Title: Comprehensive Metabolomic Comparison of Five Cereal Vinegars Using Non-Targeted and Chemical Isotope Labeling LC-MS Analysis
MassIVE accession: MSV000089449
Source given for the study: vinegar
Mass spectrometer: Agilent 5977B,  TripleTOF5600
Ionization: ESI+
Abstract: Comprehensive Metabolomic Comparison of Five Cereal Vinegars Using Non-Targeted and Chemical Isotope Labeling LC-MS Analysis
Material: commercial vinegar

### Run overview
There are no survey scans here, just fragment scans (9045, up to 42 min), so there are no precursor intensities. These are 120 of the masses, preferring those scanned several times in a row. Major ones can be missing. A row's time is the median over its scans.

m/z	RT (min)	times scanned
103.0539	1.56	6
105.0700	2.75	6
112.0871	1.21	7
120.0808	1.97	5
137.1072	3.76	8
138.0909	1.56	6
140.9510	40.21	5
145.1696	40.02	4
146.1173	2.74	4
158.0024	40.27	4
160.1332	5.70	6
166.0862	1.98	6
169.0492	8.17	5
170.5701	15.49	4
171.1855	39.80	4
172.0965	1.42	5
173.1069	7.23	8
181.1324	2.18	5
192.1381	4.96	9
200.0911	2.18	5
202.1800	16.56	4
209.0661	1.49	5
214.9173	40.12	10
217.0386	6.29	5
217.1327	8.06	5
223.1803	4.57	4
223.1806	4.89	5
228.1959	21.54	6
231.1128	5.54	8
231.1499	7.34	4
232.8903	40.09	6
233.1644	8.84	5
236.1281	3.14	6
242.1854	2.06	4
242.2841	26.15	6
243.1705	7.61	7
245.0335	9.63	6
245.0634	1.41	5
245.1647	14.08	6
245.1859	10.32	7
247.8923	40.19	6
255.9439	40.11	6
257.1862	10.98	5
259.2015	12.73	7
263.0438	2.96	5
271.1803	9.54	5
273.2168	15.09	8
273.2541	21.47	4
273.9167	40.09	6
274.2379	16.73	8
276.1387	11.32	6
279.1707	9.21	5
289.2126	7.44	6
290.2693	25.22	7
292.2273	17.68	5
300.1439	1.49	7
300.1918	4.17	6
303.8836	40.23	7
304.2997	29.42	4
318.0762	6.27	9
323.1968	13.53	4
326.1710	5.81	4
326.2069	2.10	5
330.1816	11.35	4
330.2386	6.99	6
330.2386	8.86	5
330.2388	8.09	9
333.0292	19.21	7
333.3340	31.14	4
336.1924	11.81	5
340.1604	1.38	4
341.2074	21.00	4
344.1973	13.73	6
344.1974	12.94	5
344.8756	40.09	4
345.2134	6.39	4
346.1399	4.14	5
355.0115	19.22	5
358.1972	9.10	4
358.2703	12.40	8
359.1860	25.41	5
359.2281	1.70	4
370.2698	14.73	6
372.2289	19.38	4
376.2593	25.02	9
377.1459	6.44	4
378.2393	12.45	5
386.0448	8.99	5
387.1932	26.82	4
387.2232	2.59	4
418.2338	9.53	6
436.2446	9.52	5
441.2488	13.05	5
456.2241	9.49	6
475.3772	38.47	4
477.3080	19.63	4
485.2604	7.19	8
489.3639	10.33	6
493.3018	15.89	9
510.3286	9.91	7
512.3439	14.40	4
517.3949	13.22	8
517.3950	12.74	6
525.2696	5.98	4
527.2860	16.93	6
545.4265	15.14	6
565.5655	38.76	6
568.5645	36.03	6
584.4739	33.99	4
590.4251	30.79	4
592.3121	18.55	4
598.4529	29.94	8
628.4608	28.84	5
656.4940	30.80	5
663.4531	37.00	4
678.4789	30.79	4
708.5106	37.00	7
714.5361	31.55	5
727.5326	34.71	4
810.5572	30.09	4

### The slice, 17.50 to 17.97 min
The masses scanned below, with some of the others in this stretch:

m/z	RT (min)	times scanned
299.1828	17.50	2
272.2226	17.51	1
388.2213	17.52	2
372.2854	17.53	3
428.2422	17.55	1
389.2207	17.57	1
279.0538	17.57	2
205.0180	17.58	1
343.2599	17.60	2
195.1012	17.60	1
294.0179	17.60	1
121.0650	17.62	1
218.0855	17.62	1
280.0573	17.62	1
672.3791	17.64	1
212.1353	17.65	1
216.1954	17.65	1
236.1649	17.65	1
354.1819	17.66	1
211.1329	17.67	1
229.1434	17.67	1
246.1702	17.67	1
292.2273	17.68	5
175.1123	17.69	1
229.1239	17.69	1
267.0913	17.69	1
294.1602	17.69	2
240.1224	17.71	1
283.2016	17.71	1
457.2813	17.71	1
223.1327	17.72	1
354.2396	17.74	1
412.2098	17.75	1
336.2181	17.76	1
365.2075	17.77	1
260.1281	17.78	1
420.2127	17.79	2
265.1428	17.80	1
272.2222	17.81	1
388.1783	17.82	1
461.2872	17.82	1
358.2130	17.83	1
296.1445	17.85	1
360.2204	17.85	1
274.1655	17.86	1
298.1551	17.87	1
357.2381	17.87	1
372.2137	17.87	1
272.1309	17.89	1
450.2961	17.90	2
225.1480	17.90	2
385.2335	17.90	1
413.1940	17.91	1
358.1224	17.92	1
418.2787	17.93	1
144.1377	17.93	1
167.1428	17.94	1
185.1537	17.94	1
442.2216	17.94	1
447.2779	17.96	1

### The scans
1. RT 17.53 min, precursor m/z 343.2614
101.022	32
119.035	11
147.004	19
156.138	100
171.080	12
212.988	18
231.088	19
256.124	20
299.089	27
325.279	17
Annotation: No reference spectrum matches. No confident formula.

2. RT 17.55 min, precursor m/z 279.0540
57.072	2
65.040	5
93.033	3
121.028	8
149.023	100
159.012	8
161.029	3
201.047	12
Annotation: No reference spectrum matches. Candidate ion formulas, none certain: C11H11N4O3S+, score 0.75. If right, neutral C11H10N4O3S, [M+H]+. Under C11H11N4O3S+: assigned product ions: 159.012 C6H7O3S+, 149.023 C8H5O3+, 121.028 C7H5O2+, 65.040 C5H5+.

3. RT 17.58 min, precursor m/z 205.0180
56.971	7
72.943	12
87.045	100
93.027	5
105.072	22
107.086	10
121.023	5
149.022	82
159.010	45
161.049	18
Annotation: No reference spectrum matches. No confident formula. Low-mass fragments fit 87.045 C4H7O2+.

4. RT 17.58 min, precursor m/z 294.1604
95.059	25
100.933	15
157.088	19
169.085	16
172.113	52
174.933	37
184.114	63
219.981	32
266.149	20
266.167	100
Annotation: C18H20N3O+; most likely C18H19N3O as [M+H]+. No structure assigned. Estimated probability 0.84.
Peaks:
- 157.088 = C11H11N+•
- 172.113 = C12H14N+
- 184.114 = C13H14N+
- 266.167 = C17H20N3+ (CO lost)
Chance of each structure for C18H19N3O [M+H]+:
- ondansetron, Cc1nccn1CC1CCc2c(c3ccccc3n2C)C1=O: 43%
- something else: 57%

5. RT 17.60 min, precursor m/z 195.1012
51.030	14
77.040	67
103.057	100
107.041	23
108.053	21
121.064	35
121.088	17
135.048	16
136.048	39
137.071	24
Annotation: C11H15O3+; most likely C11H14O3 as [M+H]+. No structure assigned. Much of the strong signal is not assigned to this ion.

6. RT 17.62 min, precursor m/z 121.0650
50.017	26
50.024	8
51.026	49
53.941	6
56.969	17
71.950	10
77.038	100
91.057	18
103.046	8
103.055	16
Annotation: The ion is C8H9O+. Possibly formed in the source. Estimated probability 0.90.
Peaks:
- 77.038 = C6H5+ (C2H4O lost)
- 103.055 = C8H7+ (H2O lost)

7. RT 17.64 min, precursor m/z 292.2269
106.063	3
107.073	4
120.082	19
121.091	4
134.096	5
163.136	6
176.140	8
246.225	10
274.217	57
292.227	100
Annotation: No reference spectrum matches. No confident formula. Mass differences fit H2O to 274.217. Low-mass fragments fit 134.096 C9H12N+.

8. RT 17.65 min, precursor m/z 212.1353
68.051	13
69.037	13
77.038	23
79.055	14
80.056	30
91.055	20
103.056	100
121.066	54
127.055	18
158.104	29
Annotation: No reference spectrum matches. No confident formula. Mass differences fit 3 H2O to 158.104.

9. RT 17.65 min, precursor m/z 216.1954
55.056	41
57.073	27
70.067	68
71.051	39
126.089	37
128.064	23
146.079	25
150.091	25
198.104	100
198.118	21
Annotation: The ion is C12H26NO2+. Much of the strong signal is not assigned to this ion.

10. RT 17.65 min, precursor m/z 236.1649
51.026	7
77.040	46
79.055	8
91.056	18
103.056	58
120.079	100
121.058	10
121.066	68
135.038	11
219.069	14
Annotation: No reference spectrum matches. No confident formula. Low-mass fragments fit 79.055 C6H7+, 77.040 C6H5+.

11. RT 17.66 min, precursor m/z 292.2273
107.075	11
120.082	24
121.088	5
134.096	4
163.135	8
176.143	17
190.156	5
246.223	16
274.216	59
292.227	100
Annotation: C18H30NO2+; most likely C18H29NO2 as [M+H]+. No structure assigned. Estimated probability 0.95.
Peaks:
- 134.096 = C9H12N+
- 163.135 = C11H17N+•
- 176.143 = C12H18N+
- 246.223 = C17H28N+ (CH2O2 lost)
- 274.216 = C18H28NO+ (H2O lost)
- 292.227 = precursor

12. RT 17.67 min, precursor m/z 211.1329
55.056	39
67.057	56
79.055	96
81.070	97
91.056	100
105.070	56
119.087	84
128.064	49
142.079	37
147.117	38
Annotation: The ion is C12H19O3+. This ion alone may not settle the call.

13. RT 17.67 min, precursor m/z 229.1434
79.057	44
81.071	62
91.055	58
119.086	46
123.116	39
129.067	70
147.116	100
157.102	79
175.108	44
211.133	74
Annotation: Likely the lipid FA 12:2;O2 (C12H20O4, [M+H]+). Estimated probability 0.72.
Peaks:
- 81.071 = C6H9+
- 91.055 = C7H7+
- 119.086 = C9H11+
- 147.116 = C11H15+
- 157.102 = C12H13+
- 211.133 = C12H19O3+ (H2O lost)

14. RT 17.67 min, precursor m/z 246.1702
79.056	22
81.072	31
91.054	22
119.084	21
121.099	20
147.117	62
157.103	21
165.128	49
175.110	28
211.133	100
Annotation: Comes out with scan 13, and the two masses fit one molecule, C12H20O4, as [M+H]+ there and [M+NH4]+ here. The ion is then C12H24NO4+.
Peaks:
- 91.054 = C7H7+
- 147.117 = C11H15+
- 157.103 = C12H13+
- 165.128 = C11H17O+
- 211.133 = C12H19O3+ (H2O + NH3 lost)

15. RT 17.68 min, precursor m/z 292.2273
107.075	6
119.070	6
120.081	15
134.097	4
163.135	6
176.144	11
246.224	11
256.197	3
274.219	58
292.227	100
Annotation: C18H30NO2+; most likely C18H29NO2 as [M+H]+. No structure assigned. Estimated probability 0.96.
Peaks:
- 120.081 = C8H10N+
- 134.097 = C9H12N+
- 163.135 = C11H17N+•
- 176.144 = C12H18N+
- 274.219 = C18H28NO+ (H2O lost)
- 292.227 = precursor

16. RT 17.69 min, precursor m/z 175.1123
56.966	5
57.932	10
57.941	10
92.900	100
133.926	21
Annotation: The ion is C12H15O+. Possibly formed in the source. Much of the strong signal is not assigned to this ion.

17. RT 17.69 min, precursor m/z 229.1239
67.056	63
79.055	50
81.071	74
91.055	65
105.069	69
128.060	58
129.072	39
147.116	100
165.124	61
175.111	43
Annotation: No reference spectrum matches. No confident formula. Low-mass fragments fit 91.055 C7H7+, 79.055 C6H7+. Often a marker: 91.055 (benzyl or tropylium); isomers are possible.

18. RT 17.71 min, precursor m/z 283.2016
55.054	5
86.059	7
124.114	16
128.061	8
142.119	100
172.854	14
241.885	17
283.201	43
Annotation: Tentative composition C15H27N2O3+. This scan alone may not settle the call. Much of the strong signal is not assigned to this ion.

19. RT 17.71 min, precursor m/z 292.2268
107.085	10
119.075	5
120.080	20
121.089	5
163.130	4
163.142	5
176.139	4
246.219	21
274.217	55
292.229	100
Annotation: C18H30NO2+; most likely C18H29NO2 as [M+H]+. No structure assigned. Estimated probability 0.94.
Peaks:
- 107.085 = C8H11+
- 120.080 = C8H10N+
- 274.217 = C18H28NO+ (H2O lost)
- 292.229 = precursor

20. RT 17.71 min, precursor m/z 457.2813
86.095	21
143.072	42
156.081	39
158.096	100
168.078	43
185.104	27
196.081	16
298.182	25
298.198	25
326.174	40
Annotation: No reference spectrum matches. No confident formula. Low-mass fragments fit 158.096 C11H12N+, 156.081 C11H10N+.

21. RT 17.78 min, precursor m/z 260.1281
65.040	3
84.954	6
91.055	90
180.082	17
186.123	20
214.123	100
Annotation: C15H18NO3+; most likely C15H17NO3 as [M+H]+. No structure assigned. Estimated probability 0.72.
Peaks:
- 91.055 = C7H7+
- 180.082 = C13H10N+
- 214.123 = C14H16NO+ (CH2O2 lost)

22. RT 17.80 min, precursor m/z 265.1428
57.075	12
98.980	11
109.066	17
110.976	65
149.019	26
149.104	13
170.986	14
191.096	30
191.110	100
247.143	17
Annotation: Tentative composition C15H21O4+. Much of the strong signal is not assigned to this ion.

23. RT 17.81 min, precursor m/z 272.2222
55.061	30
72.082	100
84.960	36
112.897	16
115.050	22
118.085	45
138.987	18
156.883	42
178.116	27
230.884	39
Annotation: C15H30NO3+; most likely C15H29NO3 as [M+H]+. No structure assigned. Much of the strong signal is not assigned to this ion.

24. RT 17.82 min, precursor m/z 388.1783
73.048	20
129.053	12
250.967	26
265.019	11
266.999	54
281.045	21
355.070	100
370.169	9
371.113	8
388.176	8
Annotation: Likely siloxane background ion. Estimated probability 0.95.

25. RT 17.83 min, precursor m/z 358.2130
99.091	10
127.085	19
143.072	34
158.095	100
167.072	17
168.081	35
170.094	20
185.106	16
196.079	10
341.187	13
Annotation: C20H28N3O3+; most likely C20H27N3O3 as [M+H]+. No structure assigned. Estimated probability 0.97.
Peaks:
- 99.091 = C5H11N2+
- 143.072 = C7H11O3+
- 167.072 = C12H9N+•
- 168.081 = C12H10N+
- 341.187 = C20H25N2O3+ (NH3 lost)
Chance of each structure for C20H27N3O3 [M+H]+:
- CCOC(=O)C(NC(=O)C1Cc2c([nH]c3ccccc23)C(C)N1)C(C)C (in silico): 13%
- something else: 87%

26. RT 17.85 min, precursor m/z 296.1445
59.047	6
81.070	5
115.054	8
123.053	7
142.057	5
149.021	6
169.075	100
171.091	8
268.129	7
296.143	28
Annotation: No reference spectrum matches. No confident formula. Low-mass fragments fit 115.054 C9H7+, 81.070 C6H9+.

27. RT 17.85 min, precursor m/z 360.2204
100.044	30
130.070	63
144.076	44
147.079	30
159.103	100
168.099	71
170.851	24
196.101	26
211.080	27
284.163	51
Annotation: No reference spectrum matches. No confident formula. Low-mass fragments fit 144.076 C5H10N3O2+.

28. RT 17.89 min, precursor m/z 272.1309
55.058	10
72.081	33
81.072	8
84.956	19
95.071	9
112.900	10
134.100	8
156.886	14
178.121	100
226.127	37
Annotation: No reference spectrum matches. No confident formula. Mass differences fit CH2O2 to 226.127. Low-mass fragments fit 72.081 C4H10N+.

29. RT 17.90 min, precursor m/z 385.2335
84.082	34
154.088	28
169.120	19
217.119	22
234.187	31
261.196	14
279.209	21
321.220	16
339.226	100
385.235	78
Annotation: Formula only (level 4): C19H32N2O6, [M+H]+.
Peaks:
- 84.082 = C5H10N+
- 154.088 = C8H12NO2+
- 217.119 = C9H17N2O4+
- 234.187 = C15H24NO+
- 261.196 = C16H25N2O+
- 279.209 = C16H27N2O2+
- 321.220 = C18H29N2O3+ (CH2O2 + H2O lost)
- 339.226 = C18H31N2O4+ (CH2O2 lost)
- 385.235 = precursor

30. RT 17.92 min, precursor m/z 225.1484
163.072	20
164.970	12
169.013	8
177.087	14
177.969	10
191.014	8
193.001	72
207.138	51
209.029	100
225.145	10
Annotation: Tentative composition C13H21O3+. This spectrum alone may not be enough to confirm it. Much of the strong signal is not assigned to this ion.

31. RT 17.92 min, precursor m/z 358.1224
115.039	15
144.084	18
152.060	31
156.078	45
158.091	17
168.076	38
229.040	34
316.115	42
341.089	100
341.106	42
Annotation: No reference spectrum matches. No confident formula. Low-mass fragments fit 115.039 C5H7O3+.

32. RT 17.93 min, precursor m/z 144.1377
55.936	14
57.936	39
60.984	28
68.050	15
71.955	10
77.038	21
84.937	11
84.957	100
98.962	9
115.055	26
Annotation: Tentative composition C8H18NO+. Much of the strong signal is not assigned to this ion.

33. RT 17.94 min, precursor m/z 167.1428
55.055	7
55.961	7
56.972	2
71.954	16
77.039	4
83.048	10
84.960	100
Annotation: Tentative composition C11H19O+. This ion alone may not settle the call. Much of the strong signal is not assigned to this ion.

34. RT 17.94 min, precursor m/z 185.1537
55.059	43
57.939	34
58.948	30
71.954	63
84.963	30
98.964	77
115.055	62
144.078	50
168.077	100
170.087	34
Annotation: Tentative composition C11H21O2+. Much of the strong signal is not assigned to this ion.

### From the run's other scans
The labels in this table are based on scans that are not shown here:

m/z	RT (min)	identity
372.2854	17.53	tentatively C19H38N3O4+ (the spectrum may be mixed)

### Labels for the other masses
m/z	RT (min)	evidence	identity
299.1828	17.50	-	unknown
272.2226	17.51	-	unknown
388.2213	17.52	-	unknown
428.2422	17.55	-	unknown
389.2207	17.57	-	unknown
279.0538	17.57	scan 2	unknown
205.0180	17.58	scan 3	unknown
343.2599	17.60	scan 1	unknown
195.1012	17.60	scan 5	probably C11H14O3 [M+H]+ (the spectrum may be mixed)
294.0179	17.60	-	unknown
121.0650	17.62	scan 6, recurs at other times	probably C8H9O+ (perhaps background, or a peak's tail)
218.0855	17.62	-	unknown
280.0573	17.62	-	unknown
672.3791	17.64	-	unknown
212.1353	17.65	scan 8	unknown
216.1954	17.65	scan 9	probably C12H26NO2+ (the spectrum may be mixed)
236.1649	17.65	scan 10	unknown
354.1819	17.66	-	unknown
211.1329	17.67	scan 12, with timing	probably [M+H-H2O]+ of the molecule that gives 229.1434 (likely FA 12:2;O2)
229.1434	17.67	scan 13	likely FA 12:2;O2, C12H20O4 [M+H]+
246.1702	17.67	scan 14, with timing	probably [M+NH4]+ of the molecule that gives 229.1434 (likely FA 12:2;O2)
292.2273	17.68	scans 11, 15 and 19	probably C18H29NO2 [M+H]+
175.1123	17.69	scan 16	probably C12H15O+ (the spectrum may be mixed)
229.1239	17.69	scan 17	unknown
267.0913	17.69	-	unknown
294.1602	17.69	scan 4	probably C18H19N3O [M+H]+
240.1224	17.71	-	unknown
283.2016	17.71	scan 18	tentatively C15H27N2O3+ (the spectrum may be mixed)
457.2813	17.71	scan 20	unknown
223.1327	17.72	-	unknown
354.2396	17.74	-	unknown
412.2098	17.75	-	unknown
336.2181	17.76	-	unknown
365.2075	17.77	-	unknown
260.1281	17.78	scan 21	probably C15H17NO3 [M+H]+
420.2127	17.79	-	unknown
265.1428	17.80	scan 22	tentatively C15H21O4+ (the spectrum may be mixed)
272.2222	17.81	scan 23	probably C15H29NO3 [M+H]+ (the spectrum may be mixed)
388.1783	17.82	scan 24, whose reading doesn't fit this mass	unknown
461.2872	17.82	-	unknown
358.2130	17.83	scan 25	probably C20H27N3O3 [M+H]+
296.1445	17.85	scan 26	unknown
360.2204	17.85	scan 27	unknown
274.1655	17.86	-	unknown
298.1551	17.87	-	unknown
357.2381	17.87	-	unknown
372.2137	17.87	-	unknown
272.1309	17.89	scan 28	unknown
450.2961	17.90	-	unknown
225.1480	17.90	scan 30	tentatively C13H21O3+ (the spectrum may be mixed)
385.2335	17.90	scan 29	probably C19H32N2O6 [M+H]+
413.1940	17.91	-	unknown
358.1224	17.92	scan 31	unknown
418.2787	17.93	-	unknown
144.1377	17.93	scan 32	tentatively C8H18NO+ (the spectrum may be mixed)
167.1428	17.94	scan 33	tentatively C11H19O+ (the spectrum may be mixed)
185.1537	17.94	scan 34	tentatively C11H21O2+ (the spectrum may be mixed)
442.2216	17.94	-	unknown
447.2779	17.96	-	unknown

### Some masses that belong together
- At 17.67 min, 3 masses probably come from one molecule, likely FA 12:2;O2 (C12H20O4): 229.1434 [M+H]+, 246.1702 [M+NH4]+ and 211.1329 [M+H-H2O]+.